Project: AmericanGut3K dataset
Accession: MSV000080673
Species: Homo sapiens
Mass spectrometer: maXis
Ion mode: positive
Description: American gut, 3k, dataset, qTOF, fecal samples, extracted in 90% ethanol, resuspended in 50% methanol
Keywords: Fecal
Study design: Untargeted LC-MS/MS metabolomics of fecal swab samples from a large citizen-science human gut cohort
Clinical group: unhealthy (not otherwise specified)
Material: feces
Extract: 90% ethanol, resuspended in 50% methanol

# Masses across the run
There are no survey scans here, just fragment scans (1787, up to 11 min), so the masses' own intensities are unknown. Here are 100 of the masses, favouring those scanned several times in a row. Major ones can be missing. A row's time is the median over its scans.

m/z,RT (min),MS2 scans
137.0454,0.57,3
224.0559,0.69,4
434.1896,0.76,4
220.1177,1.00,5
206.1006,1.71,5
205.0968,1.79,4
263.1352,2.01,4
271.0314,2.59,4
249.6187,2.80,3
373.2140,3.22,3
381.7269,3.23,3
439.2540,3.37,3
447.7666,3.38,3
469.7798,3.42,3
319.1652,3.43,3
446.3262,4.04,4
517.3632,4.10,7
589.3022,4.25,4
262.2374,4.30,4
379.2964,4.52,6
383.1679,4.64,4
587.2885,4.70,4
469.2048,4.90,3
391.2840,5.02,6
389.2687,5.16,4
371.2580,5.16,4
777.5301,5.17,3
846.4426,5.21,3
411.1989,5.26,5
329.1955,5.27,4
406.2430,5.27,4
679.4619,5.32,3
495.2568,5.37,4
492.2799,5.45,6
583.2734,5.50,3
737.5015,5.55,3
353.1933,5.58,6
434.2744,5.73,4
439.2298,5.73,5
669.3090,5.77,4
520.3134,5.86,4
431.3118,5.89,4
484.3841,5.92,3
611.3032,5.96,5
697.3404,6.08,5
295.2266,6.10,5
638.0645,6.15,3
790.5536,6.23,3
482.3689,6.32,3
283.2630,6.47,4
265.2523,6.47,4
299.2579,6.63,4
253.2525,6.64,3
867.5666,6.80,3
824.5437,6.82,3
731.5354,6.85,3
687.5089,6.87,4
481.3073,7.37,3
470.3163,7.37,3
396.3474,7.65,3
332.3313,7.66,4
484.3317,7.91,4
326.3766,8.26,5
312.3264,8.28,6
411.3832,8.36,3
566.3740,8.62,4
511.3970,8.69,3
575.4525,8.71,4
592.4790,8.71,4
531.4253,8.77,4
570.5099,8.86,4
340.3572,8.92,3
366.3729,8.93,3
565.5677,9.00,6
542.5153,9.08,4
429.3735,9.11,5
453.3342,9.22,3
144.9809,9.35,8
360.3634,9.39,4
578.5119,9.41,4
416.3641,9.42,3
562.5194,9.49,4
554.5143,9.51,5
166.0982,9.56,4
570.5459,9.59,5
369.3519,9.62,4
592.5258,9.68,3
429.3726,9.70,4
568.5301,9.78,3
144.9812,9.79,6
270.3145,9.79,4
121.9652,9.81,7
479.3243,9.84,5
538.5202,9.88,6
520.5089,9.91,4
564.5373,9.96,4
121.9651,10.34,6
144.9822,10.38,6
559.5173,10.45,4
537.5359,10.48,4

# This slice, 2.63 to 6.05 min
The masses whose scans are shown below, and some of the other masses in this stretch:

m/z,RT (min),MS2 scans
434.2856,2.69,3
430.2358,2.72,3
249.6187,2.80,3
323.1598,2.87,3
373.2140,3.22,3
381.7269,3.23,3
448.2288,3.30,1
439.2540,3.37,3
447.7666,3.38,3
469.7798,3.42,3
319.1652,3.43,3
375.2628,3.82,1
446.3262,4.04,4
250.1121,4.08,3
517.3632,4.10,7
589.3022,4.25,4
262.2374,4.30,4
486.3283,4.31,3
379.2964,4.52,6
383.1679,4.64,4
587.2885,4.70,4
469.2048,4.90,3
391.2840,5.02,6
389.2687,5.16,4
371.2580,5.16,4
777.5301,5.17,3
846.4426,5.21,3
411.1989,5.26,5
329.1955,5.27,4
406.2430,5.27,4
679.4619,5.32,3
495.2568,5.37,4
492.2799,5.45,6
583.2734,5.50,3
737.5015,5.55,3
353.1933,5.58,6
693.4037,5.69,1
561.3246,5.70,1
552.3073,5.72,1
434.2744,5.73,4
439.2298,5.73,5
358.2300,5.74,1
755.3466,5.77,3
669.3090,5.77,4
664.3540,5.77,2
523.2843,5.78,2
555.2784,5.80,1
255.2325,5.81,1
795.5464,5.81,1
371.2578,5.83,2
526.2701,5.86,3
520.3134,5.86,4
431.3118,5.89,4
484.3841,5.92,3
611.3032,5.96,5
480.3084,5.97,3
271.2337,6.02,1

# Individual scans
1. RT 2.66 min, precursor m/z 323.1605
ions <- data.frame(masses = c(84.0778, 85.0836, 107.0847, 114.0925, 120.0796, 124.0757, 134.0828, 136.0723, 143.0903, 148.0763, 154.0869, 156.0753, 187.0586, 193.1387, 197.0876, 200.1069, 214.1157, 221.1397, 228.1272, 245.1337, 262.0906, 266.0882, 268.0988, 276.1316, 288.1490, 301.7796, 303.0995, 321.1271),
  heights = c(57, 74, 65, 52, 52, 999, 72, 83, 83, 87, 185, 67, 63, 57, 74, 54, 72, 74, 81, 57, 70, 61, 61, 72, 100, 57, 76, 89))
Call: Ion formula probably C16H23N2O5+. This scan alone may not settle the call. (p = 0.78).
Annotated peaks:
- m/z 107.0847 C8H11+
- m/z 120.0796 C8H10N+
- m/z 124.0757 C7H10NO+
- m/z 187.0586 C8H11O5+
- m/z 200.1069 C13H14NO+

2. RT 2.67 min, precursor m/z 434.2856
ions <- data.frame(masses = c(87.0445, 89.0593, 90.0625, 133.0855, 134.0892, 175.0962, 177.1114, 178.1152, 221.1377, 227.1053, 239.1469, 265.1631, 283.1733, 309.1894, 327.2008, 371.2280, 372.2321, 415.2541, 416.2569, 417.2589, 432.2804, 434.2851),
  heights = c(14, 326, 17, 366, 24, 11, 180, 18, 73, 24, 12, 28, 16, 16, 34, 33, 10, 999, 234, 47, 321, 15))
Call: By mass alone: 133.0855 C6H13O3+, 89.0593 C4H9O2+.

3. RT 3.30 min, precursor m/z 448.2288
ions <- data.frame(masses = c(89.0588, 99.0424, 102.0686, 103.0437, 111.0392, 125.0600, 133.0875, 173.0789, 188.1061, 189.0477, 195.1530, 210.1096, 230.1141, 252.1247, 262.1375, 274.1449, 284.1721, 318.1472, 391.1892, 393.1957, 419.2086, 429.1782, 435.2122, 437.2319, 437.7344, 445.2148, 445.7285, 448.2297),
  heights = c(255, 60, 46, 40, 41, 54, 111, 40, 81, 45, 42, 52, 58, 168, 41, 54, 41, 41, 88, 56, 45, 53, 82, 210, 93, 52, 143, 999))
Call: By mass alone: 125.0600 C7H9O2+, 89.0588 C4H9O2+.

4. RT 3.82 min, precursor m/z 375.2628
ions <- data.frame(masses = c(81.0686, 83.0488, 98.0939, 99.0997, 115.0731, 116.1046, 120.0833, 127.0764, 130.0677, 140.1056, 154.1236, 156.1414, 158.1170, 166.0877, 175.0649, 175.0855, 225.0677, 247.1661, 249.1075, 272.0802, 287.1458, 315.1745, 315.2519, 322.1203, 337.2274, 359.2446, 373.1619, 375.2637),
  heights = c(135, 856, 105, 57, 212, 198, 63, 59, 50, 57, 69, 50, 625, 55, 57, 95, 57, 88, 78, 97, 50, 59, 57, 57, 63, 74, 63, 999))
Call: Tentative formulas, best first: C22H35N2O3+, score 0.14.

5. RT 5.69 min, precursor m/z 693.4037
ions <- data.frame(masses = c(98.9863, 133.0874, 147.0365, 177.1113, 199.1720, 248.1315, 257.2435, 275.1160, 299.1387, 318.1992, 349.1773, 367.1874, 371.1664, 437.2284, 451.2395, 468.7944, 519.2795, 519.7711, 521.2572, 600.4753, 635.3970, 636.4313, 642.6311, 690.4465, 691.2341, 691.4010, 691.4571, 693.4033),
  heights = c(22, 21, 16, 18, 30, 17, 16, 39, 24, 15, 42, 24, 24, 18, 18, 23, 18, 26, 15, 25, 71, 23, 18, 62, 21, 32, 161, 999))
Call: Ion formula probably C32H62NaO14+. Another ion of the same compound would help confirm this.

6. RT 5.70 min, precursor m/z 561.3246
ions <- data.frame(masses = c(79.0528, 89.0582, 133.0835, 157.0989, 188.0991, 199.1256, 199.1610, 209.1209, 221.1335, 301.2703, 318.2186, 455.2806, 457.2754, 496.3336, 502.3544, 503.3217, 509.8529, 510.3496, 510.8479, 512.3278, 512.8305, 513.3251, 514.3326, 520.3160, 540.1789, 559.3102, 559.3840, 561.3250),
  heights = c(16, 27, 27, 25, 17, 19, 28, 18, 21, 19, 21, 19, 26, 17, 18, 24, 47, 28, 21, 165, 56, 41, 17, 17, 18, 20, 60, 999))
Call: Composition C26H50NaO11+; not identified further. This scan alone may not settle the call.

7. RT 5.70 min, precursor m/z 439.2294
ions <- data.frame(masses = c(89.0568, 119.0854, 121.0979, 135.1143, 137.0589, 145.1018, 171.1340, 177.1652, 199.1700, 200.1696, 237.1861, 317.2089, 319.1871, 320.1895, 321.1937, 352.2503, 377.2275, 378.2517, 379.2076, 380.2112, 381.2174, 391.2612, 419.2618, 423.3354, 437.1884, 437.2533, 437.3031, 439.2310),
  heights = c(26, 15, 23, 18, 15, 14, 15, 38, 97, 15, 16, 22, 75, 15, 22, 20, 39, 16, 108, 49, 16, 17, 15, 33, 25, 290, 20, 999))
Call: Ion formula probably C21H36NaO8+. This scan alone may not settle the call.

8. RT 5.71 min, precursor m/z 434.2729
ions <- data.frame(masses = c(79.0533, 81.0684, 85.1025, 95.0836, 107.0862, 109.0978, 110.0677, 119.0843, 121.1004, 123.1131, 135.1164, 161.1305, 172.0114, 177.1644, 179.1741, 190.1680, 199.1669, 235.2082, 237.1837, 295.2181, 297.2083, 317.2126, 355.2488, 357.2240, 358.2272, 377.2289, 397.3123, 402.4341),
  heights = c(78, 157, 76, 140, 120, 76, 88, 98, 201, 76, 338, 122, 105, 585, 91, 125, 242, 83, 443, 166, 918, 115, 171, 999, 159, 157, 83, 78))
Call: Ion formula probably C21H40NO8+. This scan alone may not settle the call. (p = 0.79).
Annotated peaks:
- m/z 79.0533 C6H7+
- m/z 119.0843 C9H11+
- m/z 121.1004 C9H13+
- m/z 135.1164 C10H15+
- m/z 237.1837 C15H25O2+
- m/z 297.2083 C20H27NO+•
- m/z 357.2240 C19H33O6+ (loss of C2H7NO2)

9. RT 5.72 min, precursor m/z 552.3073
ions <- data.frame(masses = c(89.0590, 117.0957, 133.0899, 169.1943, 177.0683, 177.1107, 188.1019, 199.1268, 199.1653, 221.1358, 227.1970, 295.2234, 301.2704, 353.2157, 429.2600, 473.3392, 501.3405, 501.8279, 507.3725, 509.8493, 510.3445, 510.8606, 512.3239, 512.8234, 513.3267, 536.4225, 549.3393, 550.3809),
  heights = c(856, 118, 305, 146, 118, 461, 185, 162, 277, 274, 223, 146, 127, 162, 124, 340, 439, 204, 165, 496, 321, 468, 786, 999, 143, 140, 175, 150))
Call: By mass alone: 169.1943 C12H25+, 89.0590 C4H9O2+.

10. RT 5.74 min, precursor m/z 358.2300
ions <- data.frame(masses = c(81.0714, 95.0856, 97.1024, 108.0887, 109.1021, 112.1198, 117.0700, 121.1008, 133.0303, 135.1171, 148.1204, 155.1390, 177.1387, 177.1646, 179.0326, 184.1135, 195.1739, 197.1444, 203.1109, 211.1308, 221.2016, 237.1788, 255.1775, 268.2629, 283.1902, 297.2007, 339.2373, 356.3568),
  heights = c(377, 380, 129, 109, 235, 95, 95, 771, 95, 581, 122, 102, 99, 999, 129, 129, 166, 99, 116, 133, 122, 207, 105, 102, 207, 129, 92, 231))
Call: By mass alone: 135.1171 C10H15+, 121.1008 C9H13+, 117.0700 C9H9+, 95.0856 C7H11+.

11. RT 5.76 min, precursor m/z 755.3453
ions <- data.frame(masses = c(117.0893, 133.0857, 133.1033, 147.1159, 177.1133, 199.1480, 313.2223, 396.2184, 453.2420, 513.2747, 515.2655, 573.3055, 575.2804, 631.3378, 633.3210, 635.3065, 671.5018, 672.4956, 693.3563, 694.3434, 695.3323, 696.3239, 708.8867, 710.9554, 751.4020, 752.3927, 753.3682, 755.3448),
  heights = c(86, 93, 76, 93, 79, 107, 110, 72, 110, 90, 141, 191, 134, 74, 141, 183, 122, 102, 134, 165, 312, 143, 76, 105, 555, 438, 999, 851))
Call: Ion formula probably C35H56NaO16+. Another ion of the same compound would help confirm this.

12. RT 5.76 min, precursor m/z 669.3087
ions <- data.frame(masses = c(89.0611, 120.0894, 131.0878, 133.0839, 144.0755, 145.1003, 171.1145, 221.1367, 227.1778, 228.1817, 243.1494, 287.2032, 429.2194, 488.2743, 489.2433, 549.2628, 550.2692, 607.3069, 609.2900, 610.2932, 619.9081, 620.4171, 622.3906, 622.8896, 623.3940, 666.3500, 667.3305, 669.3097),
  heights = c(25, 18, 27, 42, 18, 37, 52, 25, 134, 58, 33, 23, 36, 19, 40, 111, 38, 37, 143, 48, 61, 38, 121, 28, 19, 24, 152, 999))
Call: Ion formula probably C31H50NaO14+. This scan alone may not settle the call.

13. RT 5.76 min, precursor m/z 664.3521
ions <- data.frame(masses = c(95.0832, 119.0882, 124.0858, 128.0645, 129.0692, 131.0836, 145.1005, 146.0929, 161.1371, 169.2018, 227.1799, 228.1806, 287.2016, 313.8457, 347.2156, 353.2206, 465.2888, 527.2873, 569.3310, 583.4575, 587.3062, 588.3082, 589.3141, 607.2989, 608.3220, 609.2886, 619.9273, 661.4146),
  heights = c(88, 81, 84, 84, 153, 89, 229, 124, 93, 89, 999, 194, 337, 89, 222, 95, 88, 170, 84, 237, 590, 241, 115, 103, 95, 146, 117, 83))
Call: Ion formula probably C39H46N5O5+. This scan alone may not settle the call. (p = 0.69).
Annotated peaks:
- m/z 124.0858 C6H10N3+
- m/z 129.0692 C10H9+
- m/z 145.1005 C11H13+
- m/z 227.1799 C17H23+
- m/z 353.2206 C22H29N2O2+
- m/z 465.2888 C32H37N2O+
- m/z 527.2873 C33H39N2O4+
- m/z 587.3062 C33H41N5O5+•
- m/z 607.2989 C37H41N3O5+•
- m/z 608.3220 C36H42N5O4+ (loss of C3H4O)

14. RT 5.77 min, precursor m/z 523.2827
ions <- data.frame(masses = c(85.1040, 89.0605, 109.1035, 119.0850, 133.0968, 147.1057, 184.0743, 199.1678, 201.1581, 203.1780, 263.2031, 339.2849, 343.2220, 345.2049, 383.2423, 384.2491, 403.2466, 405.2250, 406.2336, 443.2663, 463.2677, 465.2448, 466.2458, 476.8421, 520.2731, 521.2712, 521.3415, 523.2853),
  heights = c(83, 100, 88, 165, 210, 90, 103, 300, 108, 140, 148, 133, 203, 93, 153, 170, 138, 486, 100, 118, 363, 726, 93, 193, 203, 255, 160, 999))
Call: By mass alone: 133.0968 C5H13N2O2+, 119.0850 C9H11+.

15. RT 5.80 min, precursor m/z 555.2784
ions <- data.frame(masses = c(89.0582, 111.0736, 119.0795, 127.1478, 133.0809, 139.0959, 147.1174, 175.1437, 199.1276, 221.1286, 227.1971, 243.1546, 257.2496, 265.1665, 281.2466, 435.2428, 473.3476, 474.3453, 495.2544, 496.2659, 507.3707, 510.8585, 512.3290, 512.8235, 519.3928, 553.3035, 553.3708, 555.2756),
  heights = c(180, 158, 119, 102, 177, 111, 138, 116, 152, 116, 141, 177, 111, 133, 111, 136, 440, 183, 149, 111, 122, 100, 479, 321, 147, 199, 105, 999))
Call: Ion formula probably C26H44NaO11+. This scan alone may not settle the call. Some main peaks are unassigned, so the spectrum may be mixed.

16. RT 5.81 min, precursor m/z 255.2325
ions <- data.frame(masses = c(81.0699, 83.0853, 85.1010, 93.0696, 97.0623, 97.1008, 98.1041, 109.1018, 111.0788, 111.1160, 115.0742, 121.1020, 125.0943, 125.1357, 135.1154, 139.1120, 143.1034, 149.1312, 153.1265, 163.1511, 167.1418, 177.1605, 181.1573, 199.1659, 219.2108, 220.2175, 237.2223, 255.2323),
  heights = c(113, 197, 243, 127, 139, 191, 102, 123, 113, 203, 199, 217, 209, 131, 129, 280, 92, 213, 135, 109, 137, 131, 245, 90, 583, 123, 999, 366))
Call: Composition C16H31O2+; not identified further. (p = 0.99).
Annotated peaks:
- m/z 81.0699 C6H9+
- m/z 83.0853 C6H11+
- m/z 85.1010 C6H13+
- m/z 93.0696 C7H9+
- m/z 97.1008 C7H13+
- m/z 109.1018 C8H13+
- m/z 111.1160 C8H15+
- m/z 115.0742 C6H11O2+
- m/z 135.1154 C10H15+
- m/z 139.1120 C9H15O+
- m/z 153.1265 C10H17O+
- m/z 167.1418 C11H19O+ (loss of C5H12O)
- m/z 181.1573 C12H21O+ (loss of C4H10O)
- m/z 219.2108 C16H27+ (loss of 2 H2O)
- m/z 255.2323 C16H31O2+ (precursor)

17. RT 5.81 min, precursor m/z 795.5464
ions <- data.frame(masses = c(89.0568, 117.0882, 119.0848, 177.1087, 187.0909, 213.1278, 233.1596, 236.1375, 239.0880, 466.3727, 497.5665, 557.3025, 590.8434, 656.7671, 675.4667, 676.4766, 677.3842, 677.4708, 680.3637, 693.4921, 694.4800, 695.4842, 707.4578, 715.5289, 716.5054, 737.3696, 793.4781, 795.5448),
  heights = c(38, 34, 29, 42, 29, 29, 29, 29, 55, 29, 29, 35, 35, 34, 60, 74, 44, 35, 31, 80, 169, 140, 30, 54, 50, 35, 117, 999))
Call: Ion formula probably C39H80NaO14+. Another ion of the same compound would help confirm this.

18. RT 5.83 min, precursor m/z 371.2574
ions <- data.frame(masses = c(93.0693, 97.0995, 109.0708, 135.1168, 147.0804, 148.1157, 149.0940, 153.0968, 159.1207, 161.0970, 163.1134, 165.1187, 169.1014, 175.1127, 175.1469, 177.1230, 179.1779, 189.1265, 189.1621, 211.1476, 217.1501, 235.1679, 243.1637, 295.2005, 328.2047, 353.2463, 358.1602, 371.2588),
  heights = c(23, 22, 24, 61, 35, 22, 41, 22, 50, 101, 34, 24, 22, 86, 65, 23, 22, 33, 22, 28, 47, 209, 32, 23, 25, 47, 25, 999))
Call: Composition C24H35O3+; not identified further.

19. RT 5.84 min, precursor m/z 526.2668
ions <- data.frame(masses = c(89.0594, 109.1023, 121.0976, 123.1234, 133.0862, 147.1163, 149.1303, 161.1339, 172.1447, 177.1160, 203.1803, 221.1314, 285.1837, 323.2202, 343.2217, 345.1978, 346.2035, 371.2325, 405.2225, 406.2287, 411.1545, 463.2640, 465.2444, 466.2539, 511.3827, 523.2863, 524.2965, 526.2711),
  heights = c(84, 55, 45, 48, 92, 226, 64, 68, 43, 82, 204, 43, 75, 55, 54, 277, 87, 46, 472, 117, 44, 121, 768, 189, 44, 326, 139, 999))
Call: By mass alone: 147.1163 C11H15+, 133.0862 C6H13O3+, 89.0594 C4H9O2+.

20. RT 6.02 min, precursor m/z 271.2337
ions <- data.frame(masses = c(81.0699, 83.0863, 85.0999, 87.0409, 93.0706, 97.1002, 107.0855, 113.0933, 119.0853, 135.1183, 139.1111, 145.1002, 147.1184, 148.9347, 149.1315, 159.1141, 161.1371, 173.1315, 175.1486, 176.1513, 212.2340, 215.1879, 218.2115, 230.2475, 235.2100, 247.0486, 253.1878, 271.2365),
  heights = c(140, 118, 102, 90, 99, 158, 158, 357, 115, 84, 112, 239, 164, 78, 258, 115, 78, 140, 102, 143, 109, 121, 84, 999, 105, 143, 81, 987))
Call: No confident match or formula.

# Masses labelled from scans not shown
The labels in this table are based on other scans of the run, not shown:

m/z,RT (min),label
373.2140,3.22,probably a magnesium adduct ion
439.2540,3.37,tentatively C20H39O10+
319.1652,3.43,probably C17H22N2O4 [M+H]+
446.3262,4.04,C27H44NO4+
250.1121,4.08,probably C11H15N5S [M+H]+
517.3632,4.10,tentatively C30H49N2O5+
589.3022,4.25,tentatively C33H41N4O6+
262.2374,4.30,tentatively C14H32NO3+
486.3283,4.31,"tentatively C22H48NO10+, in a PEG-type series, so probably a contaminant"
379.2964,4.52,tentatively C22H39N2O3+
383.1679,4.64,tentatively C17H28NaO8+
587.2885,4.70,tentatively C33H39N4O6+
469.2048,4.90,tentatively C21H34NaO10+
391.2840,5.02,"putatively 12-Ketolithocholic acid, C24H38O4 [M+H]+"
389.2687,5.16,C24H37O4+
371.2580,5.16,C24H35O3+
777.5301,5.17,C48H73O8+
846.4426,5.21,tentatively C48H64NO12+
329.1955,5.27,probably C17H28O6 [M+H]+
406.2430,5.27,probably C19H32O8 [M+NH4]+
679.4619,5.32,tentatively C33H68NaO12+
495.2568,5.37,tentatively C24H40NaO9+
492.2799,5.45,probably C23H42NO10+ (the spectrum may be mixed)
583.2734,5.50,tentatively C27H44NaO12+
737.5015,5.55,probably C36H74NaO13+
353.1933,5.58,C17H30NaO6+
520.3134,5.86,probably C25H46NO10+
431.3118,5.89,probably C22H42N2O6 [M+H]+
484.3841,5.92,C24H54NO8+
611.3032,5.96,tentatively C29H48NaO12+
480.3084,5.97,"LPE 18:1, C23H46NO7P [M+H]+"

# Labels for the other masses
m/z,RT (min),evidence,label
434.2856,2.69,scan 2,unknown
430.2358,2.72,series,"probably a PEG-type polymer or detergent, one of a series with steps of C2H4O"
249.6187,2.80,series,"probably a PEG-type polymer or detergent, one of a series with steps of C2H4O"
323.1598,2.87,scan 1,tentatively C16H23N2O5+
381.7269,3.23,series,"probably a PEG-type polymer or detergent, one of a series with steps of C2H4O"
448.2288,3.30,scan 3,unknown
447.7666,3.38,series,"probably a PEG-type polymer or detergent, one of a series with steps of C2H4O"
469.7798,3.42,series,"probably a PEG-type polymer or detergent, one of a series with steps of C2H4O"
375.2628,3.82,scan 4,unknown
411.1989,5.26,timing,probably [M+Na]+ of the molecule that gives 406.2430 (C19H32O8)
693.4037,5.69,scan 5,tentatively C32H62NaO14+
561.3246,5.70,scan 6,probably C26H50NaO11+
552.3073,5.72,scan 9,unknown
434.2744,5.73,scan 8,tentatively C21H40NO8+
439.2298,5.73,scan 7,tentatively C21H36NaO8+
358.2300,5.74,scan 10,unknown
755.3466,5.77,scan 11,tentatively C35H56NaO16+
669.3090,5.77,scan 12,tentatively C31H50NaO14+
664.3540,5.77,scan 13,tentatively C39H46N5O5+
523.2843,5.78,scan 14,unknown
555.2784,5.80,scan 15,tentatively C26H44NaO11+ (the spectrum may be mixed)
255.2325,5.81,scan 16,C16H31O2+
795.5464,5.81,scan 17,tentatively C39H80NaO14+
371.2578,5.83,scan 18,probably C24H35O3+
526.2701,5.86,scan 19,unknown
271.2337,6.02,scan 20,unknown

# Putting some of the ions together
- At 5.27 min, 2 masses probably come from one molecule, C19H32O8: 406.2430 [M+NH4]+ and 411.1989 [M+Na]+.